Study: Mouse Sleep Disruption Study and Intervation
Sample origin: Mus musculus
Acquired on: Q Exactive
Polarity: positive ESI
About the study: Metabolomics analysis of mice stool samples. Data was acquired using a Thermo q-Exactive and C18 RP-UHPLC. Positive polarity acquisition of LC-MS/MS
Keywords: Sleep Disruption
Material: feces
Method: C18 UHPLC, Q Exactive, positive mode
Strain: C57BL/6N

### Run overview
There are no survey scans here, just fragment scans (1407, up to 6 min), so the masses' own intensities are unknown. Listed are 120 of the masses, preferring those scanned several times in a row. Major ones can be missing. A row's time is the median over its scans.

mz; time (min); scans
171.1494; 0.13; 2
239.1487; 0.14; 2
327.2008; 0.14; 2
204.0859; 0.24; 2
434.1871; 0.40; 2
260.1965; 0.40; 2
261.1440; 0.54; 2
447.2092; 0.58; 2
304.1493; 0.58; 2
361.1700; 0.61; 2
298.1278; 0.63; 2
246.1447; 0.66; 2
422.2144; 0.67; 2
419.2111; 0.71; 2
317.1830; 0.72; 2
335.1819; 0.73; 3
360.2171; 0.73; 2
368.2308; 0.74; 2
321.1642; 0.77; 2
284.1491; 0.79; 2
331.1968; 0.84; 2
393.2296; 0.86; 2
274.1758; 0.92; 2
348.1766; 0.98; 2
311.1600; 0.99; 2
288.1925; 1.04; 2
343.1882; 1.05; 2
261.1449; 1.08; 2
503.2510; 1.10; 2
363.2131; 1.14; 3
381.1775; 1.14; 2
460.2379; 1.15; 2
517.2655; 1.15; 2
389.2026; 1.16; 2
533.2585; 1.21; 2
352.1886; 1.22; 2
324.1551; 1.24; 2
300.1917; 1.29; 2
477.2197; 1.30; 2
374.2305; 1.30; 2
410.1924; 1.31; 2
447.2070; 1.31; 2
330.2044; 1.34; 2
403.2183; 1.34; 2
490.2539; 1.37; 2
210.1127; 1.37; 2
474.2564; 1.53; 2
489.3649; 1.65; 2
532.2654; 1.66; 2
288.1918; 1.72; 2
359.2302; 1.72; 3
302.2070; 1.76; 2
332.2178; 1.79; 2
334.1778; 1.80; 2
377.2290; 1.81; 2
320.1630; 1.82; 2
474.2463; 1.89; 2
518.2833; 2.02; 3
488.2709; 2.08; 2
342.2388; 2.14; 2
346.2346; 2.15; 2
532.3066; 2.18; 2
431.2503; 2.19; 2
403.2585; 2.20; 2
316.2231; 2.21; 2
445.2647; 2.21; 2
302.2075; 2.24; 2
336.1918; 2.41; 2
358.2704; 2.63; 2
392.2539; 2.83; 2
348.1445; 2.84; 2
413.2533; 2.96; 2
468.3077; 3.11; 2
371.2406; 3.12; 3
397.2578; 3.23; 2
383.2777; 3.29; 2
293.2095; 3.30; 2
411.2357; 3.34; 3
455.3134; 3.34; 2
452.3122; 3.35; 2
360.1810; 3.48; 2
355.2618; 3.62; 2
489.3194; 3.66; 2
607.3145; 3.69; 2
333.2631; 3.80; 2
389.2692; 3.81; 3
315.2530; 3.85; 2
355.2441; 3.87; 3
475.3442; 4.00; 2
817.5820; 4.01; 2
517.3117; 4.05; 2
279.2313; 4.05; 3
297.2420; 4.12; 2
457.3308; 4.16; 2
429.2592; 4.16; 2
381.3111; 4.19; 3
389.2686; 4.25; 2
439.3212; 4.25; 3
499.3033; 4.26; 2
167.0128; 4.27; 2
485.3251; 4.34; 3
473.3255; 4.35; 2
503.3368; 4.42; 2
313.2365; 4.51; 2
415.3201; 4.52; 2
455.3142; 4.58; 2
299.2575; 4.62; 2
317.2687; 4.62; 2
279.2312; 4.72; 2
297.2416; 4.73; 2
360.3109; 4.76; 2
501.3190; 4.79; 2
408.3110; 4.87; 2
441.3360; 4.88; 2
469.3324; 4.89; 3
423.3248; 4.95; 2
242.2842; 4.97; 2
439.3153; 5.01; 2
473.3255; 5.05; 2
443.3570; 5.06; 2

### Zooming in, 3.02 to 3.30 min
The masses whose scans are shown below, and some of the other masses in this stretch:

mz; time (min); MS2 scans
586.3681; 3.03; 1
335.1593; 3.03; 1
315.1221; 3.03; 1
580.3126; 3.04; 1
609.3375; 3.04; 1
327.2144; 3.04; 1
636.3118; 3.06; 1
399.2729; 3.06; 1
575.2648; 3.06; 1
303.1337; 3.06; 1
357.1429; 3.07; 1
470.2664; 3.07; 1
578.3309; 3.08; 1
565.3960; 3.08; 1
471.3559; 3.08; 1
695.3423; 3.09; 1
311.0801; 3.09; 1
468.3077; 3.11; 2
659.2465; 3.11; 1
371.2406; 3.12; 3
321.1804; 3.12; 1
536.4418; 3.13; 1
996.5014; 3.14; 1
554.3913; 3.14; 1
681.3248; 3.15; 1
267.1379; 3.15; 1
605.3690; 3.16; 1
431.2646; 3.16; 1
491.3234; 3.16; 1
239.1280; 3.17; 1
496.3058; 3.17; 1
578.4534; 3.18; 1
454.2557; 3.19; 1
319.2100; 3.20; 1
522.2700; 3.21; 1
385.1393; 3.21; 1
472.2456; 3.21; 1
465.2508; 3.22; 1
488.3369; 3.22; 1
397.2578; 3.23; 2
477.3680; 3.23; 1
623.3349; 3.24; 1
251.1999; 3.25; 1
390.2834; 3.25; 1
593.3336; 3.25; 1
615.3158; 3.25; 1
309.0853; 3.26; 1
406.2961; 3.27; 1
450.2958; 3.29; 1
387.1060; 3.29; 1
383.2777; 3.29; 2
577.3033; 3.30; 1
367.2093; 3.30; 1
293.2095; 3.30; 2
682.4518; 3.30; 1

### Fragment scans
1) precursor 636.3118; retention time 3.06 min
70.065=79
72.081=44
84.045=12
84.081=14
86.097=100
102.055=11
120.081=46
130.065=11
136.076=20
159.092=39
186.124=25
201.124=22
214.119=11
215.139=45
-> Small ions: 159.092 C10H11N2+, 130.065 C9H8N+, 102.055 C4H8NO2+, 86.097 C5H12N+, 84.081 C5H10N+, 84.045 C4H6NO+, 72.081 C4H10N+, 70.065 C4H8N+. Commonly read as 159.092 (tryptophan immonium), 86.097 (leucine or isoleucine immonium), 70.065 (proline immonium), though other structures fit.

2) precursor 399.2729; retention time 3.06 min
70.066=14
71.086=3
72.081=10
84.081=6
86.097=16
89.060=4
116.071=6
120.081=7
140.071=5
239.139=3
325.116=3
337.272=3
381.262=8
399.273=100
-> Losses from the precursor: H2O to 381.262. Small ions: 116.071 C5H10NO2+, 89.060 C4H9O2+, 86.097 C5H12N+, 84.081 C5H10N+, 72.081 C4H10N+, 71.086 C5H11+, 70.066 C4H8N+. Commonly read as 89.060 (polyethylene glycol unit), 86.097 (leucine or isoleucine immonium), 84.081 (lysine or pipecolate immonium), though other structures fit.

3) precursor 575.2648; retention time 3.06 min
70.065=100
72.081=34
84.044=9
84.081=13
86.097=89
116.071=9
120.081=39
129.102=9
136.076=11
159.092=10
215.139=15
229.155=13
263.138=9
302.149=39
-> Best ion formula, uncertain: C30H35N6O6+. Likely class: Polypeptides. This scan alone may not settle the call.
Fragment ions: 70.065 C4H8N+; 72.081 C4H10N+; 84.044 C4H6NO+; 84.081 C5H10N+; 86.097 C5H12N+; 116.071 C5H10NO2+; 136.076 C8H10NO+; 159.092 C10H11N2+; 215.139 C10H19N2O3+; 229.155 C11H21N2O3+; 302.149 C16H20N3O3+

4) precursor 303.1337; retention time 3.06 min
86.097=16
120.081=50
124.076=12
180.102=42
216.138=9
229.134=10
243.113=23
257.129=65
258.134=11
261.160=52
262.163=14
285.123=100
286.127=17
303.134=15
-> Ion C16H19N2O4+, likely [M+H]+ of C16H18N2O4; structure open. This scan alone may not settle the call.
Fragment ions: 86.097 C5H12N+; 124.076 C7H10NO+; 180.102 C10H14NO2+; 216.138 C14H18NO+; 229.134 C14H17N2O+; 243.113 C14H15N2O2+; 257.129 C15H17N2O2+; 285.123 C16H17N2O3+; 303.134 precursor

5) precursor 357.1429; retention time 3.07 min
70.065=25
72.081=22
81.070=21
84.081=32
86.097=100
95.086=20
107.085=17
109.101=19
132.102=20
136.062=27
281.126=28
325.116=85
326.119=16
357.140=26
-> Small ions: 109.101 C8H13+, 107.085 C8H11+, 95.086 C7H11+, 86.097 C5H12N+, 84.081 C5H10N+, 81.070 C6H9+, 72.081 C4H10N+, 70.065 C4H8N+. Commonly read as 86.097 (leucine or isoleucine immonium), 84.081 (lysine or pipecolate immonium), 70.065 (proline immonium), though other structures fit.

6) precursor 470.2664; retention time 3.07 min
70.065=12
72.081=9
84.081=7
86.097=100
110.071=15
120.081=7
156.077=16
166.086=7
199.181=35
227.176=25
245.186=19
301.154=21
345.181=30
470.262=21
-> Small ions: 86.097 C5H12N+, 84.081 C5H10N+, 72.081 C4H10N+, 70.065 C4H8N+. Commonly read as 86.097 (leucine or isoleucine immonium), though other structures fit.

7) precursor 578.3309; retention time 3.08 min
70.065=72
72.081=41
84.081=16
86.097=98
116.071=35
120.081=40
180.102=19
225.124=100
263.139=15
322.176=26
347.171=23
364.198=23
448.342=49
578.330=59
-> Small ions: 116.071 C5H10NO2+, 86.097 C5H12N+, 84.081 C5H10N+, 72.081 C4H10N+, 70.065 C4H8N+. Commonly read as 86.097 (leucine or isoleucine immonium), 84.081 (lysine or pipecolate immonium), 70.065 (proline immonium), though other structures fit.

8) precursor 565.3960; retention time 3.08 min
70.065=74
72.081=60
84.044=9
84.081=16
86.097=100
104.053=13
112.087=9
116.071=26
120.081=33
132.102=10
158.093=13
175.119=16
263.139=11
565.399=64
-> Small ions: 116.071 C5H10NO2+, 86.097 C5H12N+, 84.081 C5H10N+, 84.044 C4H6NO+, 72.081 C4H10N+, 70.065 C4H8N+. Commonly read as 86.097 (leucine or isoleucine immonium), 84.081 (lysine or pipecolate immonium), 70.065 (proline immonium), though other structures fit. Candidate ion formulas, none certain: C30H53N4O6+, score 0.24.

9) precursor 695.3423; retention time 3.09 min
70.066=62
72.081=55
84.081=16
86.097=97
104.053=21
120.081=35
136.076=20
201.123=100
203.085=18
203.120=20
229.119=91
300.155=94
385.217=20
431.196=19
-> Small ions: 86.097 C5H12N+, 84.081 C5H10N+, 72.081 C4H10N+, 70.066 C4H8N+. Commonly read as 86.097 (leucine or isoleucine immonium), 84.081 (lysine or pipecolate immonium), 70.066 (proline immonium), though other structures fit.

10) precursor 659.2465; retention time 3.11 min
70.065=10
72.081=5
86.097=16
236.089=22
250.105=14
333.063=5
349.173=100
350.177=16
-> Small ions: 86.097 C5H12N+, 72.081 C4H10N+, 70.065 C4H8N+. Commonly read as 86.097 (leucine or isoleucine immonium), though other structures fit.

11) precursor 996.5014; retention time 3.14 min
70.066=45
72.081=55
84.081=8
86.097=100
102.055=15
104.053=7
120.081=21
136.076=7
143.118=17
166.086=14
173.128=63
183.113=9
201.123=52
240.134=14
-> Small ions: 102.055 C4H8NO2+, 86.097 C5H12N+, 84.081 C5H10N+, 72.081 C4H10N+, 70.066 C4H8N+. Commonly read as 86.097 (leucine or isoleucine immonium), 70.066 (proline immonium), though other structures fit.

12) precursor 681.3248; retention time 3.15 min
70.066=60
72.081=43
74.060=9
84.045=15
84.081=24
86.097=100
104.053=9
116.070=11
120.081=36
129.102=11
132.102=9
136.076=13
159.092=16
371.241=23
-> Small ions: 116.070 C5H10NO2+, 86.097 C5H12N+, 84.081 C5H10N+, 84.045 C4H6NO+, 74.060 C3H8NO+, 72.081 C4H10N+, 70.066 C4H8N+. Commonly read as 86.097 (leucine or isoleucine immonium), 84.081 (lysine or pipecolate immonium), 70.066 (proline immonium), though other structures fit.

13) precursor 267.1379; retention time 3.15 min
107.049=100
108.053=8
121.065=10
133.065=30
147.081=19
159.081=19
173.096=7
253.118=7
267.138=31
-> Ion C18H19O2+, likely [M+H]+ of C18H18O2; structure open.
Fragment ions: 107.049 C7H7O+; 121.065 C8H9O+; 133.065 C9H9O+; 147.081 C10H11O+; 159.081 C11H11O+; 173.096 C12H13O+; 267.138 precursor
Possible structures for C18H18O2 [M+H]+ (probability): 4b,5,6,10b,11,12-hexahydrochrysene-2,8-diol, Oc1ccc2c(c1)CCC1c3ccc(O)cc3CCC21: 8%; Oc1ccc2c(c1)CCC1(C2)Cc2ccc(O)cc2C1: 5%; Oc1ccc2c(c1)CC1(CC2)Cc2ccc(O)cc2C1: 4%; none of these: 83%

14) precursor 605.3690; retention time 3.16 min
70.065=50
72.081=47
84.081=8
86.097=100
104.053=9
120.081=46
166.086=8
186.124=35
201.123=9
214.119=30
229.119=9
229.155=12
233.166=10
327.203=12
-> Ion C30H49N6O7+, likely [M+H]+ of C30H48N6O7; structure open.
Fragment ions: 70.065 C4H8N+; 72.081 C4H10N+; 84.081 C5H10N+; 86.097 C5H12N+; 166.086 C9H12NO2+; 186.124 C8H16N3O2+; 201.123 C9H17N2O3+; 214.119 C9H16N3O3+; 229.155 C11H21N2O3+; 233.166 C14H21N2O+; 327.203 C15H27N4O4+

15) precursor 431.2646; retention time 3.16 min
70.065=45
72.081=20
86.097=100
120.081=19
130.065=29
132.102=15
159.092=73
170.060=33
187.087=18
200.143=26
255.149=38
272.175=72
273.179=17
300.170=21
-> Tentatively CCC(C)C(NC(=O)C(NC(=O)C(N)Cc1c[nH]c2ccccc12)C(C)CC)C(=O)O or a related isomer (C23H34N4O4, [M+H]+).
Fragment ions: 70.065 C4H8N+; 72.081 C4H10N+; 86.097 C5H12N+; 130.065 C9H8N+; 132.102 C6H14NO2+; 159.092 C10H11N2+; 170.060 C11H8NO+; 187.087 C11H11N2O+; 200.143 C14H18N+; 255.149 C16H19N2O+; 272.175 C16H22N3O+; 300.170 C17H22N3O2+
Possible structures for C23H34N4O4 [M+H]+ (probability): CCC(C)C(NC(=O)C(NC(=O)C(N)Cc1c[nH]c2ccccc12)C(C)CC)C(=O)O: 14%; CCC(C)C(NC(=O)C(N)Cc1c[nH]c2ccccc12)C(=O)NC(CC(C)C)C(=O)O: 7%; none of these: 79%

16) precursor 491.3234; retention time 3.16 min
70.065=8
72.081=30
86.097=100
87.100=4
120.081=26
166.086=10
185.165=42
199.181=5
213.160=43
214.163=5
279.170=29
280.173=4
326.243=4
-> Tentatively CC(C)CC(N)C(=O)NC(CC(C)C)C(=O)NC(C(=O)NC(Cc1ccccc1)C(=O)O)C(C)C or a related isomer (C26H42N4O5, [M+H]+). Likely class: Polypeptides.
Fragment ions: 70.065 C4H8N+; 72.081 C4H10N+; 86.097 C5H12N+; 166.086 C9H12NO2+; 185.165 C10H21N2O+; 199.181 C11H23N2O+; 213.160 C11H21N2O2+; 279.170 C15H23N2O3+; 326.243 C17H32N3O3+

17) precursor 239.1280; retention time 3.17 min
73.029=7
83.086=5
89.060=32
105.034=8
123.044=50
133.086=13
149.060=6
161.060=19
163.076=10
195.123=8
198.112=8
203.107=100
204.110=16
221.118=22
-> Ion C13H19O4+, likely [M+H]+ of C13H18O4; structure open.
Fragment ions: 73.029 C3H5O2+; 83.086 C6H11+; 89.060 C4H9O2+; 105.034 C7H5O+; 123.044 C7H7O2+; 133.086 C6H13O3+; 149.060 C9H9O2+; 161.060 C10H9O2+; 163.076 C10H11O2+; 203.107 C13H15O2+; 221.118 C13H17O3+

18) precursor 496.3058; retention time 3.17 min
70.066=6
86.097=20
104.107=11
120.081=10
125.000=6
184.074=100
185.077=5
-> Ion C23H47NO8P+, likely [M+H]+ of C23H46NO8P; structure open. Likely class: Glycerophospholipids.
Fragment ions: 70.066 C4H8N+; 86.097 C5H12N+; 104.107 C5H14NO+; 125.000 C2H6O4P+; 184.074 C5H15NO4P+

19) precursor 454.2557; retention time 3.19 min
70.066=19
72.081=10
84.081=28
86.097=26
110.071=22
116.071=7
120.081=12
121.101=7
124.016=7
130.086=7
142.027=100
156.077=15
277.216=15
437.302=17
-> Small ions: 121.101 C9H13+, 116.071 C5H10NO2+, 86.097 C5H12N+, 84.081 C5H10N+, 72.081 C4H10N+, 70.066 C4H8N+. Commonly read as 86.097 (leucine or isoleucine immonium), 84.081 (lysine or pipecolate immonium), 70.066 (proline immonium), though other structures fit.

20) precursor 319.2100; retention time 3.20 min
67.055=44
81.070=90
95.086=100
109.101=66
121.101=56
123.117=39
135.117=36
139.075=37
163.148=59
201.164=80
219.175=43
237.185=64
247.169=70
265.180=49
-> Losses from the precursor: 3 H2O to 265.180. Small ions: 163.148 C12H19+, 135.117 C10H15+, 123.117 C9H15+, 121.101 C9H13+, 109.101 C8H13+, 95.086 C7H11+, 81.070 C6H9+, 67.055 C5H7+.

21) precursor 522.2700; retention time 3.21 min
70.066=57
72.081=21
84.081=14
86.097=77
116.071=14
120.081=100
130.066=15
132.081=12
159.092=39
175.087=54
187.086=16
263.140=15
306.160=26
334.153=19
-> Ion C28H36N5O5+, likely [M+H]+ of C28H35N5O5; structure open.
Fragment ions: 70.066 C4H8N+; 72.081 C4H10N+; 84.081 C5H10N+; 86.097 C5H12N+; 116.071 C5H10NO2+; 130.066 C9H8N+; 132.081 C9H10N+; 159.092 C10H11N2+; 175.087 C10H11N2O+; 187.086 C11H11N2O+; 263.140 C14H19N2O3+; 306.160 C19H20N3O+; 334.153 C17H22N2O5+•

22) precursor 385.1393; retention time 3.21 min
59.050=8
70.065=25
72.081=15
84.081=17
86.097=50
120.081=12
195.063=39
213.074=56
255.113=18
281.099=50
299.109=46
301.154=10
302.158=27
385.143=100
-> Small ions: 86.097 C5H12N+, 84.081 C5H10N+, 72.081 C4H10N+, 70.065 C4H8N+, 59.050 C3H7O+. Commonly read as 86.097 (leucine or isoleucine immonium), 84.081 (lysine or pipecolate immonium), 70.065 (proline immonium), though other structures fit.

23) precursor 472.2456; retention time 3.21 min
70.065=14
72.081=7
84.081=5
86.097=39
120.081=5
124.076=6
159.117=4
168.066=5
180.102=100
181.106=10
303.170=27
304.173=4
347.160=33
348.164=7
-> Small ions: 168.066 C8H10NO3+, 86.097 C5H12N+, 72.081 C4H10N+, 70.065 C4H8N+. Commonly read as 86.097 (leucine or isoleucine immonium), though other structures fit.

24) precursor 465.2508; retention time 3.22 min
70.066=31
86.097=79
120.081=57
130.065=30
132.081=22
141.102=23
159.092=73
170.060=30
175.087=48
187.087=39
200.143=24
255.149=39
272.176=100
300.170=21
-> Ion C26H33N4O4+, likely [M+H]+ of C26H32N4O4; structure open.
Fragment ions: 70.066 C4H8N+; 86.097 C5H12N+; 130.065 C9H8N+; 132.081 C9H10N+; 141.102 C7H13N2O+; 159.092 C10H11N2+; 170.060 C11H8NO+; 175.087 C10H11N2O+; 187.087 C11H11N2O+; 200.143 C14H18N+; 255.149 C16H19N2O+; 272.176 C16H22N3O+; 300.170 C17H22N3O2+
Possible structures for C26H32N4O4 [M+H]+ (probability): CCC(C)C(NC(=O)C(N)Cc1c[nH]c2ccccc12)C(=O)NC(Cc1ccccc1)C(=O)O: 23%; CCC(C)C(NC(=O)C(Cc1c[nH]c2ccccc12)NC(=O)C(N)Cc1ccccc1)C(=O)O: 4%; none of these: 73%

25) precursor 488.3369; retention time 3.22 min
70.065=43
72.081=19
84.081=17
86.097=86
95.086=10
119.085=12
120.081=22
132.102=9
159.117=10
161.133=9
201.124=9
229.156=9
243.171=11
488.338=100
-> Small ions: 161.133 C12H17+, 159.117 C12H15+, 132.102 C6H14NO2+, 119.085 C9H11+, 95.086 C7H11+, 86.097 C5H12N+, 84.081 C5H10N+, 72.081 C4H10N+, 70.065 C4H8N+. Commonly read as 86.097 (leucine or isoleucine immonium), 84.081 (lysine or pipecolate immonium), 70.065 (proline immonium), though other structures fit. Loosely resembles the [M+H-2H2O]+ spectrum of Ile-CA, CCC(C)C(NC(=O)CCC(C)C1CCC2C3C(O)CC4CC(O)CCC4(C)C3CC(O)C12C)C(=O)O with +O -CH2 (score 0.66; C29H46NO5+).

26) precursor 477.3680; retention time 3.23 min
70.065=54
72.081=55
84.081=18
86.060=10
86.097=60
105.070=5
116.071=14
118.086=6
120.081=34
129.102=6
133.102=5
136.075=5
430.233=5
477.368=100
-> The ion is C28H49N2O4+.
Fragment ions: 70.065 C4H8N+; 72.081 C4H10N+; 84.081 C5H10N+; 86.060 C4H8NO+; 86.097 C5H12N+; 105.070 C8H9+; 116.071 C5H10NO2+; 118.086 C5H12NO2+; 133.102 C10H13+; 136.075 C8H10NO+; 477.368 precursor

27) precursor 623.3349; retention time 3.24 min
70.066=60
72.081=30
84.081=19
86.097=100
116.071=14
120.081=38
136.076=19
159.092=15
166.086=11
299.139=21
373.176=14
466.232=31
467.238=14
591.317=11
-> Small ions: 159.092 C10H11N2+, 116.071 C5H10NO2+, 86.097 C5H12N+, 84.081 C5H10N+, 72.081 C4H10N+, 70.066 C4H8N+. Commonly read as 86.097 (leucine or isoleucine immonium), 84.081 (lysine or pipecolate immonium), 70.066 (proline immonium), though other structures fit.

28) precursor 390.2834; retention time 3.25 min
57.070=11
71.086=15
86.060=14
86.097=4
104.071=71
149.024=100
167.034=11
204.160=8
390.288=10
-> Small ions: 104.071 C4H10NO2+, 86.060 C4H8NO+, 71.086 C5H11+, 57.070 C4H9+.

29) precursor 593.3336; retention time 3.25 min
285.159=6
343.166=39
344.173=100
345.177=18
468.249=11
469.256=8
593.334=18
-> Ion C33H45N4O6+, likely [M+H]+ of C33H44N4O6; structure open. Likely class: Tetrapyrroles and derivatives.
Fragment ions: 285.159 C17H21N2O2+; 343.166 C19H23N2O4+; 344.173 C19H24N2O4+•; 468.249 C26H34N3O5+; 593.334 precursor
Possible structures for C33H44N4O6 [M+H]+ (probability): CCC1=C(C)C(Cc2[nH]c(C=C3N=C(CC4NC(=O)C(C)C4CC)C(C)=C3CCC(=O)O)c(CCC(=O)O)c2C)NC1=O (in silico): 16%; none of these: 84%

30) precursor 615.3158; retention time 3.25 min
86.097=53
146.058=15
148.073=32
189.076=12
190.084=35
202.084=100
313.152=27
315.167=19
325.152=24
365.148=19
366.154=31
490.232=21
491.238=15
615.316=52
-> Appears at about the same time as scan 29, and the two masses fit one molecule, C33H44N4O6, as [M+H]+ there and [M+Na]+ here. [M+Na]+ of C33H44N4O6; best candidate, uncertain: Urobilinogen, CCC1=C(C)C(Cc2[nH]c(Cc3[nH]c(CC4NC(=O)C(C)=C4CC)c(C)c3CCC(=O)O)c(CCC(=O)O)c2C)NC1=O. Likely class: Tetrapyrroles and derivatives.
Fragment ions: 86.097 C5H12N+; 146.058 C7H9NNaO+; 148.073 C7H11NNaO+; 189.076 C8H13O5+; 190.084 C9H13NNaO2+; 202.084 C10H13NNaO2+; 491.238 C26H34N3NaO5+•; 615.316 precursor
Possible structures for C33H44N4O6 [M+Na]+ (probability): Urobilinogen, CCC1=C(C)C(Cc2[nH]c(Cc3[nH]c(CC4NC(=O)C(C)=C4CC)c(C)c3CCC(=O)O)c(CCC(=O)O)c2C)NC1=O: 63%; CCC1=C(C)C(Cc2[nH]c(Cc3[nH]c(CC4NC(=O)C(CC)=C4C)c(C)c3CCC(=O)O)c(CCC(=O)O)c2C)NC1=O: 4%; none of these: 33%

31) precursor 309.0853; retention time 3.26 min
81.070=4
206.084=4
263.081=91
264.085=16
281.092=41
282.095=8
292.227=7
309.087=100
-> Likely Flazin, O=C(O)c1cc2c([nH]c3ccccc32)c(-c2ccc(CO)o2)n1 (C17H12N2O4, [M+H]+). Likely class: Harmala alkaloids.
Fragment ions: 263.081 C16H11N2O2+; 281.092 C16H13N2O3+; 309.087 precursor
Possible structures for C17H12N2O4 [M+H]+ (probability): Flazin, O=C(O)c1cc2c([nH]c3ccccc32)c(-c2ccc(CO)o2)n1: 79%; none of these: 21%

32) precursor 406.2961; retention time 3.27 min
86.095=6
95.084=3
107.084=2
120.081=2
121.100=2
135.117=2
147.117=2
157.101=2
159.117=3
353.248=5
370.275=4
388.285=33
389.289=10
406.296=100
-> Best ion formula, uncertain: C24H40NO4+. Another ion of the same compound would help confirm this.
Fragment ions: 135.117 C10H15+; 147.117 C11H15+; 157.101 C12H13+; 159.117 C12H15+; 353.248 C24H33O2+; 370.275 C24H36NO2+; 388.285 C24H38NO3+; 406.296 precursor

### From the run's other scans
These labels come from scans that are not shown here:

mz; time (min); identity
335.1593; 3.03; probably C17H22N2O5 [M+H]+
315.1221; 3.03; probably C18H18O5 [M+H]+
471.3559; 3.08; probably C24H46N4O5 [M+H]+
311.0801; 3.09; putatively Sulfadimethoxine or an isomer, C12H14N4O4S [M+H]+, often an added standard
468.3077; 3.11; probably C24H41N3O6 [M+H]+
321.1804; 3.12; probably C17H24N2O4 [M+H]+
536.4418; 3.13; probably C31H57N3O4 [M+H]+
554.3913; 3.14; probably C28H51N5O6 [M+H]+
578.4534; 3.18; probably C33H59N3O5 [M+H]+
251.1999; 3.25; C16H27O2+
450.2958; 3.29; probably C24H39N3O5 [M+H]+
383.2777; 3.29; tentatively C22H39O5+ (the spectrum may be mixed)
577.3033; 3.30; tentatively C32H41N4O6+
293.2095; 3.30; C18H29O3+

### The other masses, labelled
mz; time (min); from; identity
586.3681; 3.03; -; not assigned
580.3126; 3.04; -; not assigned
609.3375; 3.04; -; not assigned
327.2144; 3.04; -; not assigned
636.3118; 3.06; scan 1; not assigned
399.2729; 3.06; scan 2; not assigned
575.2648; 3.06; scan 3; tentatively C30H35N6O6+
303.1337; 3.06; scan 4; probably C16H18N2O4 [M+H]+
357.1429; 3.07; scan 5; not assigned
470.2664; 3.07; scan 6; not assigned
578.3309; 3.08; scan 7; not assigned
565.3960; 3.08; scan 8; not assigned
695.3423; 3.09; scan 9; not assigned
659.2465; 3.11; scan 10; not assigned
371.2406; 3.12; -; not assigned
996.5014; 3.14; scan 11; not assigned
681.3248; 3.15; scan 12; not assigned
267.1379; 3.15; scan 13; probably C18H18O2 [M+H]+
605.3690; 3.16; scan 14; probably C30H48N6O7 [M+H]+
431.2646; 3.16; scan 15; tentatively CCC(C)C(NC(=O)C(NC(=O)C(N)Cc1c[nH]c2ccccc12)C(C)CC)C(=O)O or an isomer, C23H34N4O4 [M+H]+
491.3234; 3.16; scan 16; tentatively CC(C)CC(N)C(=O)NC(CC(C)C)C(=O)NC(C(=O)NC(Cc1ccccc1)C(=O)O)C(C)C or an isomer, C26H42N4O5 [M+H]+
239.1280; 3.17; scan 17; probably C13H18O4 [M+H]+
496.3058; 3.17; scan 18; probably C23H46NO8P [M+H]+
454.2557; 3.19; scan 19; not assigned
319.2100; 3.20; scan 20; not assigned
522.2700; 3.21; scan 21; probably C28H35N5O5 [M+H]+
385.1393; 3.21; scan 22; not assigned
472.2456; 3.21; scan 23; not assigned
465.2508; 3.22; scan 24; probably C26H32N4O4 [M+H]+
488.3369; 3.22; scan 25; not assigned
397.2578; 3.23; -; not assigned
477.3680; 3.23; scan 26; C28H49N2O4+
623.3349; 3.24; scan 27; not assigned
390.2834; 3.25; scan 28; not assigned
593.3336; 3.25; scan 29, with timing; probably [M+H]+ of the molecule that gives 615.3158 (tentatively Urobilinogen)
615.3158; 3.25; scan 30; tentatively Urobilinogen, C33H44N4O6 [M+Na]+
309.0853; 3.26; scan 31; likely Flazin, C17H12N2O4 [M+H]+
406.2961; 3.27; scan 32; tentatively C24H40NO4+
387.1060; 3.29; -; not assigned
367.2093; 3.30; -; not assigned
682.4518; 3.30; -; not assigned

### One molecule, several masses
- At 3.25 min, 2 masses probably come from one molecule, tentatively Urobilinogen (C33H44N4O6): 615.3158 [M+Na]+ and 593.3336 [M+H]+.